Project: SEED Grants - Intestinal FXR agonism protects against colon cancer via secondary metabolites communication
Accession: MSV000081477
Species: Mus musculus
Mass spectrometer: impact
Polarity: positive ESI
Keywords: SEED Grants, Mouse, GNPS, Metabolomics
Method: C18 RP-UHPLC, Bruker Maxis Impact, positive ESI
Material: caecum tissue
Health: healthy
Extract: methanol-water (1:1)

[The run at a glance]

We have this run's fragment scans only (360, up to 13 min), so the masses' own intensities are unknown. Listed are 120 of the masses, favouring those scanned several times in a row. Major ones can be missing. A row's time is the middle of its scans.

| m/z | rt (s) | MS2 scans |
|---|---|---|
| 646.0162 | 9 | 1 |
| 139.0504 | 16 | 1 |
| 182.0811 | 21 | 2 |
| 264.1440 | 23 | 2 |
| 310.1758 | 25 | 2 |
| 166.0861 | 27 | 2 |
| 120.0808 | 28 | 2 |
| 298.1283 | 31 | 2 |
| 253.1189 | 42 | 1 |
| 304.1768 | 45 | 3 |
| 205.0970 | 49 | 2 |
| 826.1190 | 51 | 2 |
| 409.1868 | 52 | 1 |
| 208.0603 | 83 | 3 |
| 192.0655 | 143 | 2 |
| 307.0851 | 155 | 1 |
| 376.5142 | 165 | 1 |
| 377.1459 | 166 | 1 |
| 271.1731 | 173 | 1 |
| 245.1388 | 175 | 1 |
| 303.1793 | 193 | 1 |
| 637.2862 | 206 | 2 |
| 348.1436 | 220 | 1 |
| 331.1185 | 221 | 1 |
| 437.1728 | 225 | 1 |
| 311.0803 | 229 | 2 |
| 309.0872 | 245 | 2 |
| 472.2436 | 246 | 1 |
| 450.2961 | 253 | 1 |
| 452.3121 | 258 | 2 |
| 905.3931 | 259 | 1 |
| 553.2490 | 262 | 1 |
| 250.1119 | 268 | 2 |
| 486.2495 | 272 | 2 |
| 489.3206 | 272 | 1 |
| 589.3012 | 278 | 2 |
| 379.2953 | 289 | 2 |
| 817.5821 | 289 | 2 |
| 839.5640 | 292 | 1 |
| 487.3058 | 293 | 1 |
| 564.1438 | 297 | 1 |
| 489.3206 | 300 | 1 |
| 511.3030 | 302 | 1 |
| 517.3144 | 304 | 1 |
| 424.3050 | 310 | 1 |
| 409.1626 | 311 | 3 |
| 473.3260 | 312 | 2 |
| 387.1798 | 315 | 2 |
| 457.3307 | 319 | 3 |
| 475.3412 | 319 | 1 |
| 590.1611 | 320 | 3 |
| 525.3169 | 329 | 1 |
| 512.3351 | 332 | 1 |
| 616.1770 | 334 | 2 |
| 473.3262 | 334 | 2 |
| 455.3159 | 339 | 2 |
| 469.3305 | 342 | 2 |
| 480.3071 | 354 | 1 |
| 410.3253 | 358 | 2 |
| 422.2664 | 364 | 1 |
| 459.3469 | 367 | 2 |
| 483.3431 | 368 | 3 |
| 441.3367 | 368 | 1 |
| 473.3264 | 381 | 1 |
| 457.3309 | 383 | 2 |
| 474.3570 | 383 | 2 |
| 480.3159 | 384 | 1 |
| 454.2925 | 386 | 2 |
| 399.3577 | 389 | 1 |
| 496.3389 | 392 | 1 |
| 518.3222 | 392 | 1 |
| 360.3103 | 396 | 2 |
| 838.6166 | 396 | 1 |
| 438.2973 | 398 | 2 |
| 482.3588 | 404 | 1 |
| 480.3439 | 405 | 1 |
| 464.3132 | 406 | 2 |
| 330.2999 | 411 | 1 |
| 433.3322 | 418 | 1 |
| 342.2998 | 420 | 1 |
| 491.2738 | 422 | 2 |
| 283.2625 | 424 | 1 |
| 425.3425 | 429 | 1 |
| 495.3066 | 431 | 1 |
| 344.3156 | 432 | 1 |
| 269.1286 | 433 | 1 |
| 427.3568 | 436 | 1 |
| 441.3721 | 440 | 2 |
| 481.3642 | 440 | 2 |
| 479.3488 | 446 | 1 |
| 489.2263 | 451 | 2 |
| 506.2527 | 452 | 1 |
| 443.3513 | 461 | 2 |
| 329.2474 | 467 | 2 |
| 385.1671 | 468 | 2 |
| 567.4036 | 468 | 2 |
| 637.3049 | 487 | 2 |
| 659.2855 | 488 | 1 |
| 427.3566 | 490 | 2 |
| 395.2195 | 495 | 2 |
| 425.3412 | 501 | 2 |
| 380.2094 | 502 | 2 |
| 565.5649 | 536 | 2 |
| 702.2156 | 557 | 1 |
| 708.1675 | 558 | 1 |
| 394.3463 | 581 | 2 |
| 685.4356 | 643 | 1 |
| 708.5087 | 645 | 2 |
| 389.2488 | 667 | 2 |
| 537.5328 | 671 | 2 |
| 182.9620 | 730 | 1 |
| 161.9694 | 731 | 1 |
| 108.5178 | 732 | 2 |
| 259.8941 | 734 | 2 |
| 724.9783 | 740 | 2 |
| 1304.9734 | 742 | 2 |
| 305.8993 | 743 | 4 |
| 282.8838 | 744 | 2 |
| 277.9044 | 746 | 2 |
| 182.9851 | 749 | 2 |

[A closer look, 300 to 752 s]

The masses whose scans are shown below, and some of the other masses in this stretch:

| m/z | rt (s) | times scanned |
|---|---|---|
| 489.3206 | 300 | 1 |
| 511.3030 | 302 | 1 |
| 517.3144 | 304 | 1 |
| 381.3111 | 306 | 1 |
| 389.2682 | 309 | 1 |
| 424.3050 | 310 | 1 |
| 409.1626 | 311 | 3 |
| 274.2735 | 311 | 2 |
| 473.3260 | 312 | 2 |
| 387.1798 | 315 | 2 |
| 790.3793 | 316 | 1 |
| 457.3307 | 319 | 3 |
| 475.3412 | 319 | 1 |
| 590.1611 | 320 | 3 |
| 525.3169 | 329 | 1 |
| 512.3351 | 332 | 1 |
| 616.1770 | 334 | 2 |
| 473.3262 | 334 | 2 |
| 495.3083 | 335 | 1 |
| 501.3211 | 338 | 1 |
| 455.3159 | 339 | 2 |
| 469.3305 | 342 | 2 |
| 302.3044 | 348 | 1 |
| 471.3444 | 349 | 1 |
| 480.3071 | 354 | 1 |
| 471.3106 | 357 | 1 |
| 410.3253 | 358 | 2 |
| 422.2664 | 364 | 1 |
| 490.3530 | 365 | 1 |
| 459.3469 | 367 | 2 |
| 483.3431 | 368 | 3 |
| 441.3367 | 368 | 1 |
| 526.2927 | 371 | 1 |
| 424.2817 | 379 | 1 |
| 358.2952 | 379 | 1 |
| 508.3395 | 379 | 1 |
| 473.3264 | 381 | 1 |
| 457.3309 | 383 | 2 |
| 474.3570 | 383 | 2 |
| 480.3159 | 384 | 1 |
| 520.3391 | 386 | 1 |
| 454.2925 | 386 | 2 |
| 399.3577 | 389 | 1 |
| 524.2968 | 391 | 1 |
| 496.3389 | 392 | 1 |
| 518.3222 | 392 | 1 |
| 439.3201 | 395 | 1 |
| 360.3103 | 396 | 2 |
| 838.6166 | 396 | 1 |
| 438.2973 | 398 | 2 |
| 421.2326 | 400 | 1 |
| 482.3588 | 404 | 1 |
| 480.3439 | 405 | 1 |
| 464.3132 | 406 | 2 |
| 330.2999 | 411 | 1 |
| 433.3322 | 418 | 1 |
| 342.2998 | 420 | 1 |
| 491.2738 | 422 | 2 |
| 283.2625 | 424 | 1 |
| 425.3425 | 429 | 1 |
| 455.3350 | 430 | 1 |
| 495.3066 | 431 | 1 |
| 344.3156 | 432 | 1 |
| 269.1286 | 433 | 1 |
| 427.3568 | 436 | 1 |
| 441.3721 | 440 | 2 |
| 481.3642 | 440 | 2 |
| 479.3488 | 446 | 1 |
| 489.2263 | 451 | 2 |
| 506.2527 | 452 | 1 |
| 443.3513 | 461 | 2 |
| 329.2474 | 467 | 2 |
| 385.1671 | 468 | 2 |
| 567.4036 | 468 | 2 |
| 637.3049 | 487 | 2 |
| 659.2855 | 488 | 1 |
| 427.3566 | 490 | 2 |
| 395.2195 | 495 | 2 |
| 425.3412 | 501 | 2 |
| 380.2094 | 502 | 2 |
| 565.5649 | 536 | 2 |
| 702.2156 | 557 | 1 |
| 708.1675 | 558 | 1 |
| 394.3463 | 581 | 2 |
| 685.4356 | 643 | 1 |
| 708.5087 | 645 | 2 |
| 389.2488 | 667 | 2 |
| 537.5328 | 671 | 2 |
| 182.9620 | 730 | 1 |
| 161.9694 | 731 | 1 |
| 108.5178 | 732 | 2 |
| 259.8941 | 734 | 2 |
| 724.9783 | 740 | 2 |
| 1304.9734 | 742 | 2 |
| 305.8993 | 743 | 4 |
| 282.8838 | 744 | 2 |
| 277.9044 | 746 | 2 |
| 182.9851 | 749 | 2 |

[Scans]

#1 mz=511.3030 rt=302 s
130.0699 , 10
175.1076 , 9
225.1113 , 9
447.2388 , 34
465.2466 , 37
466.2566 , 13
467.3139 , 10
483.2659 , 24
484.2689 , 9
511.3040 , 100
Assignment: Tentative composition C29H44NaO6+. A better scan would help confirm this. Some main peaks are unassigned, so the spectrum may be mixed.

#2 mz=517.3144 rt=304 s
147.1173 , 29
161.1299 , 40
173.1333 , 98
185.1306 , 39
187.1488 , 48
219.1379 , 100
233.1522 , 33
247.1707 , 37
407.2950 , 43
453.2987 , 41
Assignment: Composition C30H45O7+; not identified further. A better scan would help confirm this.

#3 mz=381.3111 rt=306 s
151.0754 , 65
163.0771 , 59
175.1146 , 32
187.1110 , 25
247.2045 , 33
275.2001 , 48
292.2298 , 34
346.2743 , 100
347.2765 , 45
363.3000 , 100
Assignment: Tentative composition C22H41N2O3+. (p = 0.55).
Assigned peaks: 151.0754 C9H11O2+; 187.1110 C13H15O+; 247.2045 C17H27O+; 346.2743 C22H36NO2+ (loss of H2O + NH3); 363.3000 C22H39N2O2+ (loss of H2O)

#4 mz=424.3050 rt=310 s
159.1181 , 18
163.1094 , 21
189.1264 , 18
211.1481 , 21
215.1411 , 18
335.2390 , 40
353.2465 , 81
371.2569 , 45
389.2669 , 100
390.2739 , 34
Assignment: C24H42NO5+; most likely C24H38O5 as [M+NH4]+. No structure assigned. A better scan would help confirm this. (p = 0.84).
Assigned peaks: 189.1264 C13H17O+; 211.1481 C16H19+; 353.2465 C24H33O2+; 371.2569 C24H35O3+ (loss of 2 H2O + NH3); 389.2669 C24H37O4+ (loss of H2O + NH3)
Chance of each structure for C24H38O5 [M+NH4]+: 7-Ketodeoxycholic acid, CC(CCC(=O)O)C1CCC2C3C(=O)CC4CC(O)CCC4(C)C3CC(O)C12C, p=0.09; CC(CCC(=O)O)C1CCC2C3OC(=O)CC4CC(O)CCC4(C)C3CCC12C, p=0.05; CC(CCC(=O)O)C1CCC2C3C(CCC12C)C1(C)CCC(O)CC1(O)C3C=O, p=0.05; not listed, p=0.81

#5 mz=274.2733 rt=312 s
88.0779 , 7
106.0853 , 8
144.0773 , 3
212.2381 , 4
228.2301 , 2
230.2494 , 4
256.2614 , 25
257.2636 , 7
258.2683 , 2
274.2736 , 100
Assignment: Tentative composition C16H36NO2+.

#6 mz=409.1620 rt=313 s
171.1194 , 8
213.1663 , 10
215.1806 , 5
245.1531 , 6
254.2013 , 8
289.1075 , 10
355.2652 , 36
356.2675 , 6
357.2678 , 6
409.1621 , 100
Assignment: Tentative composition C22H26NaO6+.

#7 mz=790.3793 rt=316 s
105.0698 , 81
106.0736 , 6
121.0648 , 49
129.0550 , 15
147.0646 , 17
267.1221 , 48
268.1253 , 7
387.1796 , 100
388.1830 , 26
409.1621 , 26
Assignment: Tentatively Cc1ccc(C2OC3COC(c4ccc(C)cc4)OC3C(C(O)CO)O2)cc1 (C22H26O6, [2M+NH4]+). This ion alone may not settle the call. (p = 0.54).
Assigned peaks: 105.0698 C8H9+; 121.0648 C8H9O+; 129.0550 C6H9O3+; 147.0646 C6H11O4+; 267.1221 C14H19O5+; 387.1796 C22H27O6+; 409.1621 C24H25O6+

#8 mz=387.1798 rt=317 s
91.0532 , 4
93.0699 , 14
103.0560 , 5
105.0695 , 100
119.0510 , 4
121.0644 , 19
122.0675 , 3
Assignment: Elutes with scan 7, and the two masses fit one molecule, C22H26O6, as [2M+NH4]+ there and [M+H]+ here. So this ion is probably C22H27O6+.
Assigned peaks: 93.0699 C7H9+; 105.0695 C8H9+; 121.0644 C8H9O+
Chance of each structure for C22H26O6 [M+H]+: Cc1ccc(C2OC3COC(c4ccc(C)cc4)OC3C(C(O)CO)O2)cc1, p=0.27; Cc1cccc(C2OC3COC(c4cccc(C)c4)OC3C(C(O)CO)O2)c1, p=0.06; Cc1ccc(C2OC3COC(c4ccccc4C)OC3C(C(O)CO)O2)cc1, p=0.04; Cc1ccccc1C1OC2COC(c3ccccc3C)OC2C(C(O)CO)O1, p=0.03; not listed, p=0.60

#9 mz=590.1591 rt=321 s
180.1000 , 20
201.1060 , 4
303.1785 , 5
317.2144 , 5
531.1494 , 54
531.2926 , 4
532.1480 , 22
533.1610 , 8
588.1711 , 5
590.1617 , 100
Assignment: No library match. Formula candidates: C28H27F3N3O6S+ 0.27.

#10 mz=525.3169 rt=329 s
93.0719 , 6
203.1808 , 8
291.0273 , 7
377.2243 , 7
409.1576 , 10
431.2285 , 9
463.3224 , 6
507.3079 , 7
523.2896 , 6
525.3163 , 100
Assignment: Tentative composition C30H46NaO6+. A better scan would help confirm this.

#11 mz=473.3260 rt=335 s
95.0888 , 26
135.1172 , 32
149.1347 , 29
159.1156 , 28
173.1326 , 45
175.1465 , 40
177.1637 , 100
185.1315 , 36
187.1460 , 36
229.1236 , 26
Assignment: Composition C29H45O5+; not identified further. A better scan would help confirm this.

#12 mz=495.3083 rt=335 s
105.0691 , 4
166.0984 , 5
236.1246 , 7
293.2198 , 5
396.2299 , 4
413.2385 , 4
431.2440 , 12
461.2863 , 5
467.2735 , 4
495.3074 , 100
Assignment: Composition C29H44NaO5+; not identified further. This ion alone may not settle the call.

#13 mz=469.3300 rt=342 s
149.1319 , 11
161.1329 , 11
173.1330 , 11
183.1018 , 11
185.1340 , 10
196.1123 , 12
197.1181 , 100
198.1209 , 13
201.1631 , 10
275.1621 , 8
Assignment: Composition C30H45O4+; not identified further.

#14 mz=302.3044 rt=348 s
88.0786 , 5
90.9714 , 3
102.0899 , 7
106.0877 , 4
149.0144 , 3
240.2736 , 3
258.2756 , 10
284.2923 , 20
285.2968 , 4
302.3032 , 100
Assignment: Tentative composition C18H40NO2+.

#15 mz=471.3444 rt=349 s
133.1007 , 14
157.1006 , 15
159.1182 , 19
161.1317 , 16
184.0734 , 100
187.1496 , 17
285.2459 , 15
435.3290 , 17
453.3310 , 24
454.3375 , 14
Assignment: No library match. No confident formula. Low-mass fragments fit 161.1317 C12H17+, 157.1006 C12H13+, 133.1007 C10H13+.

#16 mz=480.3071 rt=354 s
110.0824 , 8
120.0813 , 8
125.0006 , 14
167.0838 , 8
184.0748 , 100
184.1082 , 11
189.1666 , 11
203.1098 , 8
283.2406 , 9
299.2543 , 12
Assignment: Tentatively the lipid LPC 15:1 (C23H46NO7P, [M+H]+). (p = 0.61).
Assigned peaks: 120.0813 C8H10N+; 125.0006 C2H6O4P+; 167.0838 C6H16O3P+; 184.0748 C12H10NO+; 283.2406 C21H31+

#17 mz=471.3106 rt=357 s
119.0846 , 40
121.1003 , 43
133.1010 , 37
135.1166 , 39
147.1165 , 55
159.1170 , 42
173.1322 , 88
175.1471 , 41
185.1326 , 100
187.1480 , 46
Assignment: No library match. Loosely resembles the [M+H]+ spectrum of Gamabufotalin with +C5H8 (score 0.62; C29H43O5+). No confident formula. Low-mass fragments fit 173.1322 C13H17+, 159.1170 C12H15+, 147.1165 C11H15+, 135.1166 C10H15+, 133.1010 C10H13+, 121.1003 C9H13+, 119.0846 C9H11+.

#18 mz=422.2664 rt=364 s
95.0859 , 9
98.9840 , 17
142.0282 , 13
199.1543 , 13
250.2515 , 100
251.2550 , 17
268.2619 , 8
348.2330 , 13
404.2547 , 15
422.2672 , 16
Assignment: Composition C20H41NO6P+; not identified further. (p = 0.92).
Assigned peaks: 95.0859 C7H11+; 98.9840 H4O4P+; 250.2515 C17H32N+; 268.2619 C17H34NO+; 404.2547 C20H39NO5P+ (loss of H2O); 422.2672 precursor

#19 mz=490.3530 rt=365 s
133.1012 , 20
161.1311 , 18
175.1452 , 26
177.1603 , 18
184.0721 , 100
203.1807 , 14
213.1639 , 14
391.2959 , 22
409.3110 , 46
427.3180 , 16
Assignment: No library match. No confident formula. Low-mass fragments fit 133.1012 C10H13+.

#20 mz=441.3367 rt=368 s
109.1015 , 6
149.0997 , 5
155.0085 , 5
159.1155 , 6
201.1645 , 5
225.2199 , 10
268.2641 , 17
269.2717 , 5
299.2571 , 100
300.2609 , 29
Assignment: Composition C29H45O3+; not identified further. A better scan would help confirm this. (p = 0.93).
Assigned peaks: 109.1015 C8H13+; 201.1645 C15H21+; 225.2199 C15H29O+; 299.2571 C18H35O3+

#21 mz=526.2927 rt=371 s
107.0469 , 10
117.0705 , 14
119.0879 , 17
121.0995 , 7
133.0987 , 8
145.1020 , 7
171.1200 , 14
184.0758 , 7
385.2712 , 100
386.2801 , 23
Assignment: Composition C27H45NO7P+; not identified further.

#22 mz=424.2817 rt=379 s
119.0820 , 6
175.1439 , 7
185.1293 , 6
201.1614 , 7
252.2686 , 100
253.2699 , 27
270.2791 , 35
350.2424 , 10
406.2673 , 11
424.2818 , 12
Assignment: Tentative composition C20H43NO6P+. A better scan would help confirm this. (p = 0.78).
Assigned peaks: 252.2686 C17H34N+; 270.2791 C17H36NO+; 424.2818 precursor

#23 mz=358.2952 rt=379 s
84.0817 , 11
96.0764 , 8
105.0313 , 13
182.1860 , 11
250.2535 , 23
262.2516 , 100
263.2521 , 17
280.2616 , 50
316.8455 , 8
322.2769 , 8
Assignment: Tentative composition C20H40NO4+. (p = 0.90).
Assigned peaks: 250.2535 C17H32N+; 262.2516 C18H32N+

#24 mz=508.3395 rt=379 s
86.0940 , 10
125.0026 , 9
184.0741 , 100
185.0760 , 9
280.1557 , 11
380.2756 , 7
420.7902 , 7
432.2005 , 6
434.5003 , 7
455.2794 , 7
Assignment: Likely the lipid LPC 17:1 (C25H50NO7P, [M+H]+). (p = 0.74).
Assigned peaks: 184.0741 C5H15NO4P+

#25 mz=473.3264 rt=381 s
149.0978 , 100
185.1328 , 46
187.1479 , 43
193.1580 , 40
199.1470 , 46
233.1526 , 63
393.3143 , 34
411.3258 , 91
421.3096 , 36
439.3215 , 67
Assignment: Tentative composition C29H45O5+. (p = 0.58).
Assigned peaks: 185.1328 C14H17+; 187.1479 C14H19+; 193.1580 C13H21O+; 199.1470 C15H19+; 233.1526 C15H21O2+; 393.3143 C28H41O+ (loss of CH4O4); 411.3258 C28H43O2+ (loss of CH2O3)

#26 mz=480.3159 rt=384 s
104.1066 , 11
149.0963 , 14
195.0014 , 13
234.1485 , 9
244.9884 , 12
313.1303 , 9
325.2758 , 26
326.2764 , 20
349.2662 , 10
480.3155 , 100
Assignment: Tentative composition C29H44NaO4+. What was isolated is the M+1 isotope of that ion.

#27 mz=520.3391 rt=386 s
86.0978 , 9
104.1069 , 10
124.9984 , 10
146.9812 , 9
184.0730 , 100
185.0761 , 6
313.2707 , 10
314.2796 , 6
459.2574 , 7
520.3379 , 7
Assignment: Tentatively the lipid LPC 18:2 (C26H50NO7P, [M+H]+). (p = 0.56).
Assigned peaks: 104.1069 C5H14NO+; 184.0730 C5H15NO4P+; 520.3379 precursor

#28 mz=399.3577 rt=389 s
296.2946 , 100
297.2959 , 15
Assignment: [M+H]+ of C23H46N2O3; probably pendecamaine, CCCCCCCCCCCCCCCC(=O)NCCC[N+](C)(C)CC(=O)[O-] or a near isomer. (p = 0.80). Likely class: Carboxylic acids and derivatives.
Assigned peaks: 296.2946 C19H38NO+

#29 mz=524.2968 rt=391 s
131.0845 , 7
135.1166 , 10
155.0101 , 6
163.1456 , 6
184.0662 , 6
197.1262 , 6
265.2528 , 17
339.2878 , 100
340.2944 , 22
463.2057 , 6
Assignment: Composition C24H47NO9P+; not identified further. (p = 0.98). Likely class: Glycerophospholipids.
Assigned peaks: 131.0845 C10H11+; 135.1166 C10H15+; 155.0101 C3H8O5P+; 265.2528 C18H33O+; 339.2878 C21H39O3+

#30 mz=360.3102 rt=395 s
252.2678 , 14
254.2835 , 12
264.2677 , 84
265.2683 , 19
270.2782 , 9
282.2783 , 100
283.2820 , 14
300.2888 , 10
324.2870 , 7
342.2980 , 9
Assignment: Tentatively the lipid Cer 20:0;O3 (C20H41NO4, [M+H]+). (p = 0.69).
Assigned peaks: 252.2678 C17H34N+; 254.2835 C17H36N+; 264.2677 C18H34N+; 270.2782 C17H36NO+ (loss of C3H6O3); 282.2783 C18H36NO+ (loss of C2H6O3); 300.2888 C18H38NO2+ (loss of C2H4O2)

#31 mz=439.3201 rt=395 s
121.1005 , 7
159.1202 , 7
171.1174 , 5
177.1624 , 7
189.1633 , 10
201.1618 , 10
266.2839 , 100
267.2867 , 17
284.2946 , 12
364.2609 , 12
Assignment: Composition C29H43O3+; not identified further. A better scan would help confirm this.

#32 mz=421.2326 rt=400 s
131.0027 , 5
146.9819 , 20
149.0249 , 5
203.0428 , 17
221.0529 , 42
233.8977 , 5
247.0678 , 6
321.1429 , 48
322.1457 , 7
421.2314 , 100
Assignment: Tentatively Tri(butoxyethyl)phosphate, CCCCOCCOP(=O)(OCCOCCCC)OCCOCCCC (C18H39O7P, [M+Na]+). (p = 0.58). Likely class: Organic phosphoric acids and derivatives.
Assigned peaks: 146.9819 C2H5NaO4P+; 321.1429 C12H27NaO6P+; 421.2314 precursor
Chance of each structure for C18H39O7P [M+Na]+: Tri(butoxyethyl)phosphate, CCCCOCCOP(=O)(OCCOCCCC)OCCOCCCC, p=0.62; not listed, p=0.38

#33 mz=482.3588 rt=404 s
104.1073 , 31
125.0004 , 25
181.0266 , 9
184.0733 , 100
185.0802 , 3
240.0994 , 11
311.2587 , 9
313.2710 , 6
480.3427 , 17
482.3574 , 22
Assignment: Likely the lipid LPC O-16:0 (C24H52NO6P, [M+H]+). (p = 0.72).
Assigned peaks: 104.1073 C5H14NO+; 125.0004 C2H6O4P+; 181.0266 C5H10O5P+; 184.0733 C5H15NO4P+; 240.0994 C8H19NO5P+; 482.3574 precursor

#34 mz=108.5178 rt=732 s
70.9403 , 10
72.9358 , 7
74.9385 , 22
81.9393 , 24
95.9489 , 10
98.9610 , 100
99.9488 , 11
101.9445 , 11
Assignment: Reads as inorganic or metal-containing ion. (p = 0.80)

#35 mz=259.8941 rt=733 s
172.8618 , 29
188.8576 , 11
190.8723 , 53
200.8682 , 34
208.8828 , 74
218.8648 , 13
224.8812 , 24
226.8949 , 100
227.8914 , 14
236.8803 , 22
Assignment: Reads as inorganic or metal-containing ion. (p = 0.80)

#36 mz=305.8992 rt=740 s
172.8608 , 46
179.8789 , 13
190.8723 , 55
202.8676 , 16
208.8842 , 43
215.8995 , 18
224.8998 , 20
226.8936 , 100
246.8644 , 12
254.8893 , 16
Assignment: Reads as inorganic or metal-containing ion. (p = 0.80)

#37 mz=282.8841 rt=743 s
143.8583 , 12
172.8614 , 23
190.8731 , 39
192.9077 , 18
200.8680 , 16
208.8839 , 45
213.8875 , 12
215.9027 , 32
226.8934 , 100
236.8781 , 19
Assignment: Reads as inorganic or metal-containing ion. A better scan would help confirm this. (p = 0.78)

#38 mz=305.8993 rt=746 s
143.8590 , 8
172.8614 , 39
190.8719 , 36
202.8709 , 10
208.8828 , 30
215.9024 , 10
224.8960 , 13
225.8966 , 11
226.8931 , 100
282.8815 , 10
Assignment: Reads as inorganic or metal-containing ion. (p = 0.80)

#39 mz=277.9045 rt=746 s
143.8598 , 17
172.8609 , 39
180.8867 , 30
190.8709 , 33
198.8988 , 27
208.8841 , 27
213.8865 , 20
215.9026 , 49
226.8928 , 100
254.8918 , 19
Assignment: Reads as inorganic or metal-containing ion. (p = 0.80)

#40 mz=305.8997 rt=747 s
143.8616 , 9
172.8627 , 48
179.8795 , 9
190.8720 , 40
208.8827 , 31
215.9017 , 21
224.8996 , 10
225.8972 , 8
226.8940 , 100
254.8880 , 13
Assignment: Reads as inorganic or metal-containing ion. (p = 0.80)

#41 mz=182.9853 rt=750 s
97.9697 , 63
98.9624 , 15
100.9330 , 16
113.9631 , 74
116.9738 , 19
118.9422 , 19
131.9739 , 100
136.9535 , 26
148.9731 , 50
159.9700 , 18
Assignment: Reads as inorganic or metal-containing ion. (p = 0.80)

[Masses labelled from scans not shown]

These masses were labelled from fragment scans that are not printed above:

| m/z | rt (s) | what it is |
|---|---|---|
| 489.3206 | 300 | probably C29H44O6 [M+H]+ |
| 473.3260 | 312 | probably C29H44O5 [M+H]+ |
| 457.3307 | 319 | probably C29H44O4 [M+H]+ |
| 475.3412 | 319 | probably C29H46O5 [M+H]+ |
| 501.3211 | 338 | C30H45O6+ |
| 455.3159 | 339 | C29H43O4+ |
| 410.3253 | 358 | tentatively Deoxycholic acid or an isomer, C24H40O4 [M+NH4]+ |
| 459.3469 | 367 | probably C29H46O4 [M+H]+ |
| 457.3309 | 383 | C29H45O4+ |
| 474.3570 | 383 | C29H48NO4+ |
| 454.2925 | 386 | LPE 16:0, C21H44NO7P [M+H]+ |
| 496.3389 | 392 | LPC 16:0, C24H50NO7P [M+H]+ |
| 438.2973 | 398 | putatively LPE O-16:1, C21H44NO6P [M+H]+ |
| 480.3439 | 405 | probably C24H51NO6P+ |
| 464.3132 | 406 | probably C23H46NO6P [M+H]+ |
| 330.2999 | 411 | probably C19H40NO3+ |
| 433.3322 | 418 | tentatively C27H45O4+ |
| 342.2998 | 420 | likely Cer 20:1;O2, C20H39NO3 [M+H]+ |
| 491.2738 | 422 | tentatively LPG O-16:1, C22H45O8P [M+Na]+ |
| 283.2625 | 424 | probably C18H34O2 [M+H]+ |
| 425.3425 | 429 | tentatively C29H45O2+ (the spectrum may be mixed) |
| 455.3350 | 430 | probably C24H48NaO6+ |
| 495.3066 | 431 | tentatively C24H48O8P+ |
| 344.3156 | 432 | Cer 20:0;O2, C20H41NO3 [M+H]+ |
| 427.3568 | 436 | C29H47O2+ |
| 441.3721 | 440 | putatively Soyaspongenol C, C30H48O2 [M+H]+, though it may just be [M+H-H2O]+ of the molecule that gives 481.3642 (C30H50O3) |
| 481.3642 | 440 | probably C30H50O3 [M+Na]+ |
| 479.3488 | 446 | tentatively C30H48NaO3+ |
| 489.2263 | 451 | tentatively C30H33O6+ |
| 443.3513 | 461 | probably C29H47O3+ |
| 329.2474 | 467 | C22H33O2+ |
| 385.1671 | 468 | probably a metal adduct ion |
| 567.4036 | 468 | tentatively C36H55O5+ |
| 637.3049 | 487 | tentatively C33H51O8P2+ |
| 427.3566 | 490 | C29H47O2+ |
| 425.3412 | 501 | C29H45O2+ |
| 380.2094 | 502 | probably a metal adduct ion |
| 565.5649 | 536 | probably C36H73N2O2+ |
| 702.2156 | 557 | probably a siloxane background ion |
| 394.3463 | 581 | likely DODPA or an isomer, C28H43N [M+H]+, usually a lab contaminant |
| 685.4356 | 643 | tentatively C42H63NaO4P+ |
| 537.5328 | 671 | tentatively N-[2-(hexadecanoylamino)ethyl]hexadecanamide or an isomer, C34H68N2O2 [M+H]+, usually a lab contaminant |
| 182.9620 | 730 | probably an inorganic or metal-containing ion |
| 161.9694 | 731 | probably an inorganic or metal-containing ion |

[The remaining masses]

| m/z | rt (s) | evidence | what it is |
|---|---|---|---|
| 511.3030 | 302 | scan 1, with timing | probably [M+Na]+ of the molecule that gives 489.3206 (C29H44O6) |
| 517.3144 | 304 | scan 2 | probably C30H45O7+ |
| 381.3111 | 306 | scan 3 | tentatively C22H41N2O3+ |
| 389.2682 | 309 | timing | probably [M+H-H2O]+ of the molecule that gives 424.3050 (C24H38O5) |
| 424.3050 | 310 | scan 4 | probably C24H38O5 [M+NH4]+ |
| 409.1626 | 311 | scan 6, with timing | probably [M+Na]+ of the molecule that gives 790.3793 (C22H26O6) |
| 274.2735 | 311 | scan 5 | tentatively C16H36NO2+ |
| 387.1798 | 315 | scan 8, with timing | probably [M+H]+ of the molecule that gives 790.3793 (C22H26O6) |
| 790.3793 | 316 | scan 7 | tentatively Cc1ccc(C2OC3COC(c4ccc(C)cc4)OC3C(C(O)CO)O2)cc1, C22H26O6 [2M+NH4]+ |
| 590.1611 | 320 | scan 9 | unassigned |
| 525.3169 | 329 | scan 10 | tentatively C30H46NaO6+ |
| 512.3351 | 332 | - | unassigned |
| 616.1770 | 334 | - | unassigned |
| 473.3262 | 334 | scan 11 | probably C29H45O5+ |
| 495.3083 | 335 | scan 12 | probably C29H44NaO5+ |
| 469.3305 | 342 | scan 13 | probably C30H45O4+ |
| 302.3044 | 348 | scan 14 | tentatively C18H40NO2+ |
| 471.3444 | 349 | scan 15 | unassigned |
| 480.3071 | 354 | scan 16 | tentatively LPC 15:1, C23H46NO7P [M+H]+ |
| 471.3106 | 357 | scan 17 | unassigned |
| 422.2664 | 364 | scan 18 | C20H41NO6P+ |
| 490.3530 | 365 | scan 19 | unassigned |
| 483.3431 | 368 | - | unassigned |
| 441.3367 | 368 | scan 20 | probably C29H45O3+ |
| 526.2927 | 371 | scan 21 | probably C27H45NO7P+ |
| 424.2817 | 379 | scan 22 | tentatively C20H43NO6P+ |
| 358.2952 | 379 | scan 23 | tentatively C20H40NO4+ |
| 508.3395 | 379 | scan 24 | likely LPC 17:1, C25H50NO7P [M+H]+ |
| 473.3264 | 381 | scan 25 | tentatively C29H45O5+ |
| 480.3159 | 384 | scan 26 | perhaps an isotope peak of C29H44NaO4+ |
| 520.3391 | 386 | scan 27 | tentatively LPC 18:2, C26H50NO7P [M+H]+ |
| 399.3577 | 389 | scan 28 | likely pendecamaine or an isomer, C23H46N2O3 [M+H]+, usually a lab contaminant |
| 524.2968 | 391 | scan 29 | C24H47NO9P+ |
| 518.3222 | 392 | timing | probably [M+Na]+ of the molecule that gives 496.3389 (LPC 16:0) |
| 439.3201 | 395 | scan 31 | probably C29H43O3+ |
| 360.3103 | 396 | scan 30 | tentatively Cer 20:0;O3, C20H41NO4 [M+H]+ |
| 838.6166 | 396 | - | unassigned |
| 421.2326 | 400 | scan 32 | tentatively Tri(butoxyethyl)phosphate, C18H39O7P [M+Na]+, usually a lab contaminant |
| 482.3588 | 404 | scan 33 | likely LPC O-16:0, C24H52NO6P [M+H]+ |
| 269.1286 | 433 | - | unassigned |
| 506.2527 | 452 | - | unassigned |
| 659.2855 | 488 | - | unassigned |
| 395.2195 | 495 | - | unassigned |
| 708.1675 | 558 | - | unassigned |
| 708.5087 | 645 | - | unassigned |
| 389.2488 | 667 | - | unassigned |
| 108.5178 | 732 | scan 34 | probably an inorganic or metal-containing ion |
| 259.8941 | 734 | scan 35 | probably an inorganic or metal-containing ion |
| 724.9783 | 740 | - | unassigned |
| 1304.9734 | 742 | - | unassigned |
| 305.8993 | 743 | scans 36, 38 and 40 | probably an inorganic or metal-containing ion |
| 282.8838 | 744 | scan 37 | probably an inorganic or metal-containing ion |
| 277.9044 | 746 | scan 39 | probably an inorganic or metal-containing ion |
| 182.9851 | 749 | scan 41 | probably an inorganic or metal-containing ion |

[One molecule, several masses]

- At 300 s, 2 masses probably come from one molecule, C29H44O6: 489.3206 [M+H]+ and 511.3030 [M+Na]+.
- At 310 s, 2 masses probably come from one molecule, C24H38O5: 424.3050 [M+NH4]+ and 389.2682 [M+H-H2O]+.
- At 316 s, 3 masses probably come from one molecule, tentatively Cc1ccc(C2OC3COC(c4ccc(C)cc4)OC3C(C(O)CO)O2)cc1 (C22H26O6): 790.3793 [2M+NH4]+, 387.1798 [M+H]+ and 409.1626 [M+Na]+.
- At 392 s, 2 masses probably come from one molecule, LPC 16:0 (C24H50NO7P): 496.3389 [M+H]+ and 518.3222 [M+Na]+.